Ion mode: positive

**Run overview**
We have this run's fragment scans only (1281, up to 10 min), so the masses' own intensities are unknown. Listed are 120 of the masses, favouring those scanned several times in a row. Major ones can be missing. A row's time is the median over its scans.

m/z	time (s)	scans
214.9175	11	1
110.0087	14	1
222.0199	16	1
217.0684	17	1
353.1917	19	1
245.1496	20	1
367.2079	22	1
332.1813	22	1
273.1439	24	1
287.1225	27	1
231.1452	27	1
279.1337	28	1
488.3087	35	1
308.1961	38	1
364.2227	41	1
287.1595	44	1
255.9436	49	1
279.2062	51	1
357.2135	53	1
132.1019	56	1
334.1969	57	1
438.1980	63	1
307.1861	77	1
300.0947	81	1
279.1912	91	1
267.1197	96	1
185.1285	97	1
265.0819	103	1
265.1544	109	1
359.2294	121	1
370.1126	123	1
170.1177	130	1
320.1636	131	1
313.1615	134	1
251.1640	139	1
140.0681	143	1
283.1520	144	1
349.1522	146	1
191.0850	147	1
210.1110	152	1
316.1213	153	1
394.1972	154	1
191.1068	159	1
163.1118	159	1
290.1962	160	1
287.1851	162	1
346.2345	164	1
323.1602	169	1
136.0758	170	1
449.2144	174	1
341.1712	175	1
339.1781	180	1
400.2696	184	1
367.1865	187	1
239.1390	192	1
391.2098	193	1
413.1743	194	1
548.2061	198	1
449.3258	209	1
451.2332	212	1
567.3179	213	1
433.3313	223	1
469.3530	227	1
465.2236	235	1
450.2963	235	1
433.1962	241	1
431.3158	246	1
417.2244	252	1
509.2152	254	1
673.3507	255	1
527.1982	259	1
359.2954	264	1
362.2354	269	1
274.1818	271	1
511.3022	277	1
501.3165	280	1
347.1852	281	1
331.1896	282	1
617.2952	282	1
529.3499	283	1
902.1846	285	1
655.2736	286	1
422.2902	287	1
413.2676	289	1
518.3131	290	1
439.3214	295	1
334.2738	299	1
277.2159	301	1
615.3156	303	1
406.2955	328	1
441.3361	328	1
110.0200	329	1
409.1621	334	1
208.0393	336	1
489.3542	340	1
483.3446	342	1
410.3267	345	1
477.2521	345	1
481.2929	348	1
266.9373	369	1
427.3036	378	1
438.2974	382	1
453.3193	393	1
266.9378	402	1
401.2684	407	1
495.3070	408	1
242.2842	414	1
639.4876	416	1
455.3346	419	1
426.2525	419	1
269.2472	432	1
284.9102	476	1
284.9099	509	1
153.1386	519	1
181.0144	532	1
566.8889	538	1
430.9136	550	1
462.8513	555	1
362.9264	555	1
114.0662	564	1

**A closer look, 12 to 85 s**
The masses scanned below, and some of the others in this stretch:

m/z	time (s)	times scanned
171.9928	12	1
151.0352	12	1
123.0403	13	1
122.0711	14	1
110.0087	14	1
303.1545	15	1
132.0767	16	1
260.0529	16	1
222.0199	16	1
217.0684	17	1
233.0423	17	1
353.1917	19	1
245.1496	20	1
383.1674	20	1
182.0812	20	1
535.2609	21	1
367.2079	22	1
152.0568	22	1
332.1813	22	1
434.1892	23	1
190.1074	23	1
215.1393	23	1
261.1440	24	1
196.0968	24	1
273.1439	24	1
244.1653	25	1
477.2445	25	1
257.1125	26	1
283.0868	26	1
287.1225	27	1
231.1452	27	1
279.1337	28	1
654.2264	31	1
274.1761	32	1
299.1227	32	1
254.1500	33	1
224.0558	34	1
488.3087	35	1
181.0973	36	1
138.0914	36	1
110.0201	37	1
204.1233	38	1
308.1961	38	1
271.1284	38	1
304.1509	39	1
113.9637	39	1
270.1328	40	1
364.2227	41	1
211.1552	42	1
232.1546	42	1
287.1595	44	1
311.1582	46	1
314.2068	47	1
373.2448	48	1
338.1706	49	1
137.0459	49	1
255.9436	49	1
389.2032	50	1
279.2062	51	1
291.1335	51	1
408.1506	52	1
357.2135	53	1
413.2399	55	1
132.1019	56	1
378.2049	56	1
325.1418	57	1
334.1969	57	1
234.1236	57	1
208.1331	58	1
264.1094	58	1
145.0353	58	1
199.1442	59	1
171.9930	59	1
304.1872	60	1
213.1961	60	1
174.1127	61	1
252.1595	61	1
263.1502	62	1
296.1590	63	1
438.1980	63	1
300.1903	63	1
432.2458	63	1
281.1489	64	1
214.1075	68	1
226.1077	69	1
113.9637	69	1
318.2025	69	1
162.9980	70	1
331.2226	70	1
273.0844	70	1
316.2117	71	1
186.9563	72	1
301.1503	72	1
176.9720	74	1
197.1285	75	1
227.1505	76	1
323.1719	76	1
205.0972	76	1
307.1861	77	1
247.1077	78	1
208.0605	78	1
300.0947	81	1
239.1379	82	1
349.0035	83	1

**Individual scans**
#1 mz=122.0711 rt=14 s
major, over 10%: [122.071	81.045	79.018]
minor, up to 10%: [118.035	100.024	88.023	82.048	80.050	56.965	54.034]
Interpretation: Ion formula C6H8N3+; adduct and structure open. (p = 1.00).
Peaks:
  122.071 = C6H8N3+ (precursor)
  81.045 = C4H5N2+
  80.050 = C5H6N+
  54.034 = C3H4N+

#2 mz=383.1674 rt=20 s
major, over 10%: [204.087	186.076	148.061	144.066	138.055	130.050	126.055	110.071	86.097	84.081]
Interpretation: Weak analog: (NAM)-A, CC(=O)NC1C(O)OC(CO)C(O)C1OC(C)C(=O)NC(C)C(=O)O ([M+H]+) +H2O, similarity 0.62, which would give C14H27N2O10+. Ranked ion formulas (unconfirmed): C15H23N6O6+, score 0.44. Low-mass fragments fit 148.061 C5H10NO4+, 144.066 C6H10NO3+, 138.055 C7H8NO2+, 130.050 C5H8NO3+, 126.055 C6H8NO2+, 110.071 C5H8N3+, 86.097 C5H12N+, 84.081 C5H10N+.

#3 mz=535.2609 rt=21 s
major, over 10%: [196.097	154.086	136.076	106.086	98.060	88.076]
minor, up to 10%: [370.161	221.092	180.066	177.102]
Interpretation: Ranked ion formulas (unconfirmed): C22H39N4O11+, score 0.35. Low-mass fragments fit 154.086 C8H12NO2+, 136.076 C8H10NO+, 106.086 C4H12NO2+, 98.060 C5H8NO+, 88.076 C4H10NO+.

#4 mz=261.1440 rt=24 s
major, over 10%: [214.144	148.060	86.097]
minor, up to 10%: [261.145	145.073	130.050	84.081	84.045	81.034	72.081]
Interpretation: C11H20N2O5, [M+H]+: Leu-Glu or an isomer (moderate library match). CC(C)CC(N)C(=O)NC(CCC(=O)O)C(=O)O. Compound class: Organic acids and derivatives > Carboxylic acids and derivatives.
Peaks:
  261.145 = C11H21N2O5+ (precursor)
  148.060 = C5H10NO4+
  130.050 = C5H8NO3+
  86.097 = C5H12N+
  84.081 = C5H10N+
  84.045 = C4H6NO+
  72.081 = C4H10N+

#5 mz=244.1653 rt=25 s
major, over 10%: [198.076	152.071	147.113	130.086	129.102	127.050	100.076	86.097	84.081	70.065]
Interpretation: C11H22N3O3+; most likely C11H21N3O3 as [M+H]+. No structure assigned. (p = 0.95). Likely class: Carboxylic acids and derivatives.
Ranked candidates for C11H21N3O3 [M+H]+:
  prolyllysine, NCCCCC(NC(=O)C1CCCN1)C(=O)O, p=8%
  Lysylproline, NCCCCC(N)C(=O)N1CCCC1C(=O)O, p=6%
  N6-Prolyl-Lysine, NC(CCCCNC(=O)C1CCCN1)C(=O)O, p=3%
  not listed, p=83%
Peaks:
  152.071 = C8H10NO2+
  147.113 = C6H15N2O2+
  130.086 = C6H12NO2+
  129.102 = C6H13N2O+
  127.050 = C5H7N2O2+
  100.076 = C5H10NO+
  86.097 = C5H12N+
  84.081 = C5H10N+
  70.065 = C4H8N+

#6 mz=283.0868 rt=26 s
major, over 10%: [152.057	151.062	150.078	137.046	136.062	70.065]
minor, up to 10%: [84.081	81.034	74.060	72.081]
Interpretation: Low-mass fragments fit 151.062 C6H7N4O+, 137.046 C5H5N4O+, 84.081 C5H10N+, 81.034 C5H5O+, 74.060 C3H8NO+, 70.065 C4H8N+.

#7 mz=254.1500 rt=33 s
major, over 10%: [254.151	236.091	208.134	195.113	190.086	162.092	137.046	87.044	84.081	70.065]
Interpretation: Ion formula probably C12H20N3O3+. This ion alone may not settle the call. (p = 0.59).
Peaks:
  254.151 = C12H20N3O3+ (precursor)
  195.113 = C10H15N2O2+
  190.086 = C11H12NO2+
  162.092 = C10H12NO+
  137.046 = C7H7NO2+•
  87.044 = C4H7O2+
  84.081 = C5H10N+
  70.065 = C4H8N+

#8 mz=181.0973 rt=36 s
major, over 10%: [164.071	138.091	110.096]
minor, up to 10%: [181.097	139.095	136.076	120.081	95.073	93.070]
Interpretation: Ion formula C9H13N2O2+; adduct and structure open. (p = 1.00).
Peaks:
  181.097 = C9H13N2O2+ (precursor)
  164.071 = C9H10NO2+
  138.091 = C8H12NO+
  110.096 = C7H12N+
  93.070 = C7H9+

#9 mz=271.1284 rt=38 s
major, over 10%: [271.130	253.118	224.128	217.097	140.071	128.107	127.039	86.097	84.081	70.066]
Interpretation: Ion formula probably C12H19N2O5+. (p = 0.80).
Peaks:
  271.130 = C12H19N2O5+ (precursor)
  253.118 = C12H17N2O4+
  217.097 = C12H13N2O2+
  140.071 = C7H10NO2+
  128.107 = C7H14NO+
  127.039 = C6H7O3+
  86.097 = C5H12N+
  84.081 = C5H10N+
  70.066 = C4H8N+

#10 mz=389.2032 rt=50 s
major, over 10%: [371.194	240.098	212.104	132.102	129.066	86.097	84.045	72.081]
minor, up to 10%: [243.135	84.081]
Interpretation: C16H29N4O7+; most likely C16H28N4O7 as [M+H]+. No structure assigned. (p = 0.97). Likely class: Carboxylic acids and derivatives.
Ranked candidates for C16H28N4O7 [M+H]+:
  Gln-Glu-Leu, CC(C)CC(NC(=O)C(CCC(=O)O)NC(=O)C(N)CCC(N)=O)C(=O)O, p=34%
  Gln-Glu-Ile, CCC(C)C(NC(=O)C(CCC(=O)O)NC(=O)C(N)CCC(N)=O)C(=O)O, p=9%
  Glu-Gln-Leu, CC(C)CC(NC(=O)C(CCC(N)=O)NC(=O)C(N)CCC(=O)O)C(=O)O, p=8%
  not listed, p=49%
Peaks:
  371.194 = C16H27N4O6+
  243.135 = C11H19N2O4+
  240.098 = C10H14N3O4+
  212.104 = C9H14N3O3+
  132.102 = C6H14NO2+
  129.066 = C5H9N2O2+
  86.097 = C5H12N+
  84.081 = C5H10N+
  84.045 = C4H6NO+
  72.081 = C4H10N+

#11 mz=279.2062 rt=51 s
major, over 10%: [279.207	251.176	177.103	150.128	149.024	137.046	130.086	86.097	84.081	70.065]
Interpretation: Ion formula C16H27N2O2+; adduct and structure open. (p = 0.99). Likely class: Carboxylic acids and derivatives.
Peaks:
  279.207 = C16H27N2O2+ (precursor)
  251.176 = C14H23N2O2+
  177.103 = C10H13N2O+
  150.128 = C10H16N+
  130.086 = C6H12NO2+
  86.097 = C5H12N+
  84.081 = C5H10N+
  70.065 = C4H8N+

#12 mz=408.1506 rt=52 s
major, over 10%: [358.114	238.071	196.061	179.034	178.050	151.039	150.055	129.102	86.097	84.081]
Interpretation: Ion formula C16H26NO11+; adduct and structure open. (p = 0.99). Likely class: Organooxygen compounds.
Peaks:
  358.114 = C15H20NO9+
  196.061 = C9H10NO4+
  179.034 = C9H7O4+
  178.050 = C9H8NO3+
  151.039 = C8H7O3+
  150.055 = C8H8NO2+
  86.097 = C5H12N+
  84.081 = C5H10N+

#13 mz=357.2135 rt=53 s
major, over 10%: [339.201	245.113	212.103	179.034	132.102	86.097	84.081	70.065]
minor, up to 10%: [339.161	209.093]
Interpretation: C16H29N4O5+; most likely C16H28N4O5 as [M+H]+. No structure assigned. (p = 0.86).
Peaks:
  245.113 = C10H17N2O5+
  212.103 = C9H14N3O3+
  209.093 = C10H13N2O3+
  179.034 = C9H7O4+
  132.102 = C6H14NO2+
  86.097 = C5H12N+
  84.081 = C5H10N+
  70.065 = C4H8N+

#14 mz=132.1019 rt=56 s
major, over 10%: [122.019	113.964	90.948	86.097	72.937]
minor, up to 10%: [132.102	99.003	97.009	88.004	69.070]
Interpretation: C6H14NO2+; most likely C6H13NO2 as [M+H]+. No structure assigned. (p = 0.98). Likely class: Carboxylic acids and derivatives.
Ranked candidates for C6H13NO2 [M+H]+:
  Leucine, CC(C)CC(N)C(=O)O, p=29%
  Isoleucine, CCC(C)C(N)C(=O)O, p=12%
  Norleucine, CCCCC(N)C(=O)O, p=5%
  not listed, p=54%
Peaks:
  132.102 = C6H14NO2+ (precursor)
  86.097 = C5H12N+
  69.070 = C5H9+

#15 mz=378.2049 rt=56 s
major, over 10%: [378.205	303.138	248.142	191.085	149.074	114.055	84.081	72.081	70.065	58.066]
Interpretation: C16H32N3O5S+; most likely C16H31N3O5S as [M+H]+. No structure assigned. (p = 0.96).
Peaks:
  378.205 = C16H32N3O5S+ (precursor)
  303.138 = C13H23N2O4S+
  248.142 = C10H22N3O2S+
  149.074 = C5H13N2OS+
  114.055 = C5H8NO2+
  84.081 = C5H10N+
  72.081 = C4H10N+
  70.065 = C4H8N+
  58.066 = C3H8N+

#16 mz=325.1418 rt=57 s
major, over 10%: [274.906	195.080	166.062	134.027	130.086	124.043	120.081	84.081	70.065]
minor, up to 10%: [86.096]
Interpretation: Ion formula probably C12H25N2O6S+. (p = 0.64).
Peaks:
  195.080 = C6H15N2O3S+
  166.062 = C9H10O3+•
  134.027 = C4H8NO2S+
  130.086 = C6H12NO2+
  124.043 = C3H10NO2S+
  120.081 = C8H10N+
  86.096 = C5H12N+
  84.081 = C5H10N+
  70.065 = C4H8N+

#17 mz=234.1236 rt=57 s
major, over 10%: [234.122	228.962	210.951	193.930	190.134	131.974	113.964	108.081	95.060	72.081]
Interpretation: Ion formula probably C12H16N3O2+.

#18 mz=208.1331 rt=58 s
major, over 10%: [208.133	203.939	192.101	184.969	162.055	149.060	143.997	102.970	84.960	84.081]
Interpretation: Ion formula probably C12H18NO2+. Some main peaks are unassigned, so the spectrum may be mixed.

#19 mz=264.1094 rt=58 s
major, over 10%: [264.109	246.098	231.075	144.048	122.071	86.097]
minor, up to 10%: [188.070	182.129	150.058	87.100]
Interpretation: Ion C11H14N5O3+; neutral C11H13N5O3, RDBE 8; structure open.
Peaks:
  264.109 = C11H14N5O3+ (precursor)
  246.098 = C11H12N5O2+
  231.075 = C10H9N5O2+•
  122.071 = C6H8N3+

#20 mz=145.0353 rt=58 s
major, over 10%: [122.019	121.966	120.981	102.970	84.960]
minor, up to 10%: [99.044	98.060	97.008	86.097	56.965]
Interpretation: Low-mass fragments fit 99.044 C5H7O2+.

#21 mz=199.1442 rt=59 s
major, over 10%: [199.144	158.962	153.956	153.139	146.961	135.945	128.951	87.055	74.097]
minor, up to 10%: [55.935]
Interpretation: Ion formula probably C10H19N2O2+. This ion alone may not settle the call.

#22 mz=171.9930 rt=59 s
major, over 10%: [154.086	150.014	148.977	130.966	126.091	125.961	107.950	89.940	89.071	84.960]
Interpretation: Likely inorganic or metal-containing ion. (p = 0.80)

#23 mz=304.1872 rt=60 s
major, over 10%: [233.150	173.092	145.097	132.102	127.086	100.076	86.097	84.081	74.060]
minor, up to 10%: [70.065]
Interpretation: C13H26N3O5+; most likely C13H25N3O5 as [M+H]+. No structure assigned. (p = 0.98). Likely class: Polypeptides.
Ranked candidates for C13H25N3O5 [M+H]+:
  Ala-Thr-Leu, CC(C)CC(NC(=O)C(NC(=O)C(C)N)C(C)O)C(=O)O, p=11%
  Thr-Ala-Leu, CC(C)CC(NC(=O)C(C)NC(=O)C(N)C(C)O)C(=O)O, p=6%
  Ala-Thr-Ile, CCC(C)C(NC(=O)C(NC(=O)C(C)N)C(C)O)C(=O)O, p=4%
  not listed, p=79%
Peaks:
  233.150 = C10H21N2O4+
  173.092 = C7H13N2O3+
  145.097 = C6H13N2O2+
  132.102 = C6H14NO2+
  127.086 = C6H11N2O+
  100.076 = C5H10NO+
  86.097 = C5H12N+
  84.081 = C5H10N+
  74.060 = C3H8NO+
  70.065 = C4H8N+

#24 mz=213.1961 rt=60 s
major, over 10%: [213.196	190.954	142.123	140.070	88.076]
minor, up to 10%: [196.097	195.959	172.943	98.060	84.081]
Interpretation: Ion formula C12H25N2O+; adduct and structure open. (p = 0.92).
Peaks:
  213.196 = C12H25N2O+ (precursor)
  142.123 = C8H16NO+
  88.076 = C4H10NO+
  84.081 = C5H10N+

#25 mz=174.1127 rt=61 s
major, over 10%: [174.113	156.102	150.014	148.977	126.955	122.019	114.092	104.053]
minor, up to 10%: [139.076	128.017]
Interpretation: Ion formula C8H16NO3+; adduct and structure open. (p = 0.99).
Ranked candidates for C8H15NO3 [M+H]+:
  swainsonine, OC1CN2CCCC(O)C2C1O, p=10%
  not listed, p=90%
Peaks:
  174.113 = C8H16NO3+ (precursor)
  156.102 = C8H14NO2+
  139.076 = C8H11O2+
  114.092 = C6H12NO+

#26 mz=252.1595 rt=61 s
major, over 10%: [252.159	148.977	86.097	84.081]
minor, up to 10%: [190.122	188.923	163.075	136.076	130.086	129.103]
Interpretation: Ion formula C14H22NO3+; adduct and structure open. (p = 0.91).
Peaks:
  252.159 = C14H22NO3+ (precursor)
  190.122 = C12H16NO+
  163.075 = C10H11O2+
  136.076 = C8H10NO+
  130.086 = C6H12NO2+
  86.097 = C5H12N+
  84.081 = C5H10N+

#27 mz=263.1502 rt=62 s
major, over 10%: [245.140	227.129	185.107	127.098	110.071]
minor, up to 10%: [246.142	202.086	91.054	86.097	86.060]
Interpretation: Ion C13H19N4O2+; neutral C13H18N4O2, RDBE 7; structure open.
Peaks:
  245.140 = C13H17N4O+
  227.129 = C13H15N4+
  185.107 = C12H13N2+
  127.098 = C5H11N4+
  110.071 = C5H8N3+
  86.097 = C5H12N+
  86.060 = C4H8NO+

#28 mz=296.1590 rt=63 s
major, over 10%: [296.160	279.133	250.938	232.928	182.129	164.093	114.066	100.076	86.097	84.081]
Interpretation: C12H23N3NaO4+; most likely C12H23N3O4 as [M+Na]+. No structure assigned. This ion alone may not settle the call. (p = 0.77).
Peaks:
  296.160 = C12H23N3NaO4+ (precursor)
  182.129 = C9H16N3O+
  114.066 = C4H8N3O+
  100.076 = C5H10NO+
  86.097 = C5H12N+
  84.081 = C5H10N+

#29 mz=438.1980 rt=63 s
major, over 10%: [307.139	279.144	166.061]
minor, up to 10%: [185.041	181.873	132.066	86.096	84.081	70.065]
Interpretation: Ion formula C18H32NO11+; adduct and structure open. A better scan would help confirm this.

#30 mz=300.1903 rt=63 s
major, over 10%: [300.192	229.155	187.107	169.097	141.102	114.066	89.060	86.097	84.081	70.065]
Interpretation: C14H26N3O4+; most likely C14H25N3O4 as [M+H]+. No structure assigned. (p = 0.85).
Peaks:
  300.192 = C14H26N3O4+ (precursor)
  229.155 = C11H21N2O3+
  187.107 = C8H15N2O3+
  169.097 = C8H13N2O2+
  141.102 = C7H13N2O+
  114.066 = C4H8N3O+
  86.097 = C5H12N+
  84.081 = C5H10N+
  70.065 = C4H8N+

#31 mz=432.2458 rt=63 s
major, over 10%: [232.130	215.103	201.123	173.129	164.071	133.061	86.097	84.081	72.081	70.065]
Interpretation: C18H34N5O7+; most likely C18H33N5O7 as [M+H]+. No structure assigned. (p = 0.96).
Peaks:
  232.130 = C9H18N3O4+
  215.103 = C9H15N2O4+
  201.123 = C9H17N2O3+
  173.129 = C8H17N2O2+
  164.071 = C9H10NO2+
  133.061 = C4H9N2O3+
  86.097 = C5H12N+
  84.081 = C5H10N+
  72.081 = C4H10N+
  70.065 = C4H8N+

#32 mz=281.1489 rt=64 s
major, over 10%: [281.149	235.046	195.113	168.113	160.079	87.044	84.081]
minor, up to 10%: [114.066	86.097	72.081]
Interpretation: Ion formula probably C14H21N2O4+. A better scan would help confirm this. (p = 0.71).
Peaks:
  281.149 = C14H21N2O4+ (precursor)
  195.113 = C10H15N2O2+
  87.044 = C4H7O2+
  86.097 = C5H12N+
  84.081 = C5H10N+
  72.081 = C4H10N+

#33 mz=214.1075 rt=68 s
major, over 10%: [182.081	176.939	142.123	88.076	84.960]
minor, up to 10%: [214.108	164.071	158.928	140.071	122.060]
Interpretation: C10H16NO4+; most likely C10H15NO4 as [M+H]+. No structure assigned. (p = 0.93).
Peaks:
  214.108 = C10H16NO4+ (precursor)
  182.081 = C9H12NO3+
  164.071 = C9H10NO2+
  142.123 = C8H16NO+
  140.071 = C7H10NO2+
  122.060 = C7H8NO+
  88.076 = C4H10NO+

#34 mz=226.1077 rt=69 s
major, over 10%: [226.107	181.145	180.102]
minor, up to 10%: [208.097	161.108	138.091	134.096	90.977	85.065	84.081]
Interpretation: C11H16NO4+; most likely C11H15NO4 as [M+H]+. No structure assigned. (p = 0.92). Likely class: Carboxylic acids and derivatives.
Peaks:
  226.107 = C11H16NO4+ (precursor)
  208.097 = C11H14NO3+
  180.102 = C10H14NO2+
  138.091 = C8H12NO+
  134.096 = C9H12N+
  84.081 = C5H10N+

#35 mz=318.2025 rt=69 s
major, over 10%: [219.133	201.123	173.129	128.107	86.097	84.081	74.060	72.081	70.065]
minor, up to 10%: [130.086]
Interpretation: C14H28N3O5+; most likely C14H27N3O5 as [M+H]+. No structure assigned. (p = 0.99).
Ranked candidates for C14H27N3O5 [M+H]+:
  Val-Thr-Val, CC(C)C(N)C(=O)NC(C(=O)NC(C(=O)O)C(C)C)C(C)O, p=49%
  not listed, p=51%
Peaks:
  219.133 = C9H19N2O4+
  201.123 = C9H17N2O3+
  173.129 = C8H17N2O2+
  130.086 = C6H12NO2+
  128.107 = C7H14NO+
  86.097 = C5H12N+
  84.081 = C5H10N+
  74.060 = C3H8NO+
  72.081 = C4H10N+
  70.065 = C4H8N+

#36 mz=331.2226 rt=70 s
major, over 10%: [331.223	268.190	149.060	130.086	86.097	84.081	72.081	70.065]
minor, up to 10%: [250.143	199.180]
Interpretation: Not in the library, but it fragments like Lys-C8:0 (CCCCCCCC(=O)NC(CCCCN)C(=O)O) offset by +58.0055 = +C2H2O2. Formula C16H30N2O5, [M+H]+. The scaffold is a hypothesis.
Peaks:
  331.223 = C16H31N2O5+ (precursor)
  268.190 = C15H26NO3+
  130.086 = C6H12NO2+
  86.097 = C5H12N+
  84.081 = C5H10N+
  72.081 = C4H10N+
  70.065 = C4H8N+

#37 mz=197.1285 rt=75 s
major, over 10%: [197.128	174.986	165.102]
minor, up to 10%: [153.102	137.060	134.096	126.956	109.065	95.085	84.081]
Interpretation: Ion formula C10H17N2O2+; adduct and structure open. (p = 0.98).
Peaks:
  197.128 = C10H17N2O2+ (precursor)
  165.102 = C9H13N2O+
  153.102 = C8H13N2O+
  137.060 = C8H9O2+
  134.096 = C9H12N+
  109.065 = C7H9O+
  95.085 = C7H11+
  84.081 = C5H10N+

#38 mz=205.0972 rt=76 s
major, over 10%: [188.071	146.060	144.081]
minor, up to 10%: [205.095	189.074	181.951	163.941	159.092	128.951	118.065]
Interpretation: C11H12N2O2, seen as [M+H]+. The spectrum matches Tryptophan, NC(Cc1c[nH]c2ccccc12)C(=O)O (MSI level 2). The isomer O=C(O)CNCc1c[nH]c2ccccc12 fits about as well. Class: Organoheterocyclic compounds > Indoles and derivatives.
Peaks:
  205.095 = C11H13N2O2+ (precursor)
  188.071 = C11H10NO2+
  159.092 = C10H11N2+
  146.060 = C9H8NO+
  144.081 = C10H10N+
  118.065 = C8H8N+

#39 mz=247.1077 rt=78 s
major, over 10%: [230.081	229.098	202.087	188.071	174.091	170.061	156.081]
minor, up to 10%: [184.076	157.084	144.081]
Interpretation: C13H15N2O3+; most likely C13H14N2O3 as [M+H]+. No structure assigned. (p = 0.95).
Ranked candidates for C13H14N2O3 [M+H]+:
  O=C(O)C1Cc2c([nH]c3ccccc23)C(CO)N1, p=43%
  2-amino-5-(1H-indol-3-yl)-4-oxopentanoic acid, NC(CC(=O)Cc1c[nH]c2ccccc12)C(=O)O, p=4%
  not listed, p=53%
Peaks:
  230.081 = C13H12NO3+
  229.098 = C13H13N2O2+
  202.087 = C12H12NO2+
  188.071 = C11H10NO2+
  184.076 = C12H10NO+
  174.091 = C11H12NO+
  170.061 = C11H8NO+
  156.081 = C11H10N+
  144.081 = C10H10N+

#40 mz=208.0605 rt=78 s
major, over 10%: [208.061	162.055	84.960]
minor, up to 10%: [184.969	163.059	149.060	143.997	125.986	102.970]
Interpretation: C10H10NO4+; most likely C10H9NO4 as [M+H]+. No structure assigned. (p = 0.91).
Peaks:
  208.061 = C10H10NO4+ (precursor)
  162.055 = C9H8NO2+
  149.060 = C9H9O2+

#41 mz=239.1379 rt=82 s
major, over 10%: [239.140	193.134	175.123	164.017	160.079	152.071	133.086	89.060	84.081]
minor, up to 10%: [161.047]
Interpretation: Ion formula probably C12H19N2O3+. (p = 0.73).
Peaks:
  239.140 = C12H19N2O3+ (precursor)
  193.134 = C11H17N2O+
  175.123 = C11H15N2+
  152.071 = C8H10NO2+
  84.081 = C5H10N+

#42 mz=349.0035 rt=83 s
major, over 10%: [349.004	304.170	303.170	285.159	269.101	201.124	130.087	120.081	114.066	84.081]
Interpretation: Ion formula probably C11H10N4NaO4S2+. This ion alone may not settle the call.

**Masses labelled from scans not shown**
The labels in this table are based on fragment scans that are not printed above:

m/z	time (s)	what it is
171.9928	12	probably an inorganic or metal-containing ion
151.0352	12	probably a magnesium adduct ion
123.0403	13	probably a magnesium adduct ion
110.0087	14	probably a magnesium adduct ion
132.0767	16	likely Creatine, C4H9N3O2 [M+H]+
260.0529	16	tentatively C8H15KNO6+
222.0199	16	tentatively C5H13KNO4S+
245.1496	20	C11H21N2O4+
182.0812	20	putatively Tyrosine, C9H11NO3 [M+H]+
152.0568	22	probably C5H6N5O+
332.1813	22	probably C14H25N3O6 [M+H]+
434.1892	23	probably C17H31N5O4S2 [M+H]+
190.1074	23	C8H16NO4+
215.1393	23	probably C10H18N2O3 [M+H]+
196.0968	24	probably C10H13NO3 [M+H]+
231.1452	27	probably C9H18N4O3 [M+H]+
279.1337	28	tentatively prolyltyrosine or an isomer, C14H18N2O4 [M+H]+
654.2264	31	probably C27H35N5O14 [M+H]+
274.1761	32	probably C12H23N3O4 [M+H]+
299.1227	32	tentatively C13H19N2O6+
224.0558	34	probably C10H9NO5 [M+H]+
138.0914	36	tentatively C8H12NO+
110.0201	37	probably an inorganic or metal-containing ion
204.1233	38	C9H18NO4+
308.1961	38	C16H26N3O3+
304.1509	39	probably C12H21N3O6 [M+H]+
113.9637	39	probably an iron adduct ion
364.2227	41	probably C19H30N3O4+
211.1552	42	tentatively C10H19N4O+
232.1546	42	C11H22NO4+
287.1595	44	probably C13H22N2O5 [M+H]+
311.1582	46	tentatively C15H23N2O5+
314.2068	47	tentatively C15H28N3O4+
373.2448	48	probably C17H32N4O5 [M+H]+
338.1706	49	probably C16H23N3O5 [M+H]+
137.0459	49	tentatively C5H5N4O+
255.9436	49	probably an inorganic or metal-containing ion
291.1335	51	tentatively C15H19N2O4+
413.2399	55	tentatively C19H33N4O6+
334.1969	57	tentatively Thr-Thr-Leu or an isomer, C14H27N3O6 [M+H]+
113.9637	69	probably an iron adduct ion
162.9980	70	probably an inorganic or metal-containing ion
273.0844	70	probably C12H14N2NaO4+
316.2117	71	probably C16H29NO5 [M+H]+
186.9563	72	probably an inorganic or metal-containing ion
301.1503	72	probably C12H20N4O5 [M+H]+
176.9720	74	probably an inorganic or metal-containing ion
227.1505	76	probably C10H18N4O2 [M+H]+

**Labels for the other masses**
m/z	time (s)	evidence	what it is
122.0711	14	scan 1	C6H8N3+
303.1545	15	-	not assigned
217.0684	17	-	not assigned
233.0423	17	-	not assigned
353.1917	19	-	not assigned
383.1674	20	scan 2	not assigned
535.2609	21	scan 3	not assigned
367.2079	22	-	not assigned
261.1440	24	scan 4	tentatively Leu-Glu or an isomer, C11H20N2O5 [M+H]+
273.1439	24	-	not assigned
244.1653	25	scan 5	probably C11H21N3O3 [M+H]+
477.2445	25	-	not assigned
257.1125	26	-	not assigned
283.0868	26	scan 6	not assigned
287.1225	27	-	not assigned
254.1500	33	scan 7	tentatively C12H20N3O3+
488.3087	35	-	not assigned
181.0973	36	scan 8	C9H13N2O2+
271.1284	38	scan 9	tentatively C12H19N2O5+
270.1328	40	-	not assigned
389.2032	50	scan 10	probably C16H28N4O7 [M+H]+
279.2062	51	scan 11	C16H27N2O2+
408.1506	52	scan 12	C16H26NO11+
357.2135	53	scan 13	probably C16H28N4O5 [M+H]+
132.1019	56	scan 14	probably C6H13NO2 [M+H]+
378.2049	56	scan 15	probably C16H31N3O5S [M+H]+
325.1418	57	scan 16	tentatively C12H25N2O6S+
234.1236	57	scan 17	tentatively C12H16N3O2+
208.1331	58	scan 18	tentatively C12H18NO2+ (the spectrum may be mixed)
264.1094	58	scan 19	C11H14N5O3+
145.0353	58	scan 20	not assigned
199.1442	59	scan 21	tentatively C10H19N2O2+
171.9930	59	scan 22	probably an inorganic or metal-containing ion
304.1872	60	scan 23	probably C13H25N3O5 [M+H]+
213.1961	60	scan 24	C12H25N2O+
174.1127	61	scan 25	C8H16NO3+
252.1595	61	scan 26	C14H22NO3+
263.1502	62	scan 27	C13H19N4O2+
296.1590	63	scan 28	probably C12H23N3O4 [M+Na]+
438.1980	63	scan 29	probably C18H32NO11+
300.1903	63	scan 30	probably C14H25N3O4 [M+H]+
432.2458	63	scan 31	probably C18H33N5O7 [M+H]+
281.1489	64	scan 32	tentatively C14H21N2O4+
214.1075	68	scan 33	probably C10H15NO4 [M+H]+
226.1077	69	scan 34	probably C11H15NO4 [M+H]+
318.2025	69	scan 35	probably C14H27N3O5 [M+H]+
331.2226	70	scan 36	probably C16H30N2O5 [M+H]+
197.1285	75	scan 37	C10H17N2O2+
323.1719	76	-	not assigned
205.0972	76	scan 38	putatively Tryptophan or an isomer, C11H12N2O2 [M+H]+
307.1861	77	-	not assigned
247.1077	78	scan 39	probably C13H14N2O3 [M+H]+
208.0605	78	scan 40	probably C10H9NO4 [M+H]+
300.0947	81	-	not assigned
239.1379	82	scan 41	tentatively C12H19N2O3+
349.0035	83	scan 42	tentatively C11H10N4NaO4S2+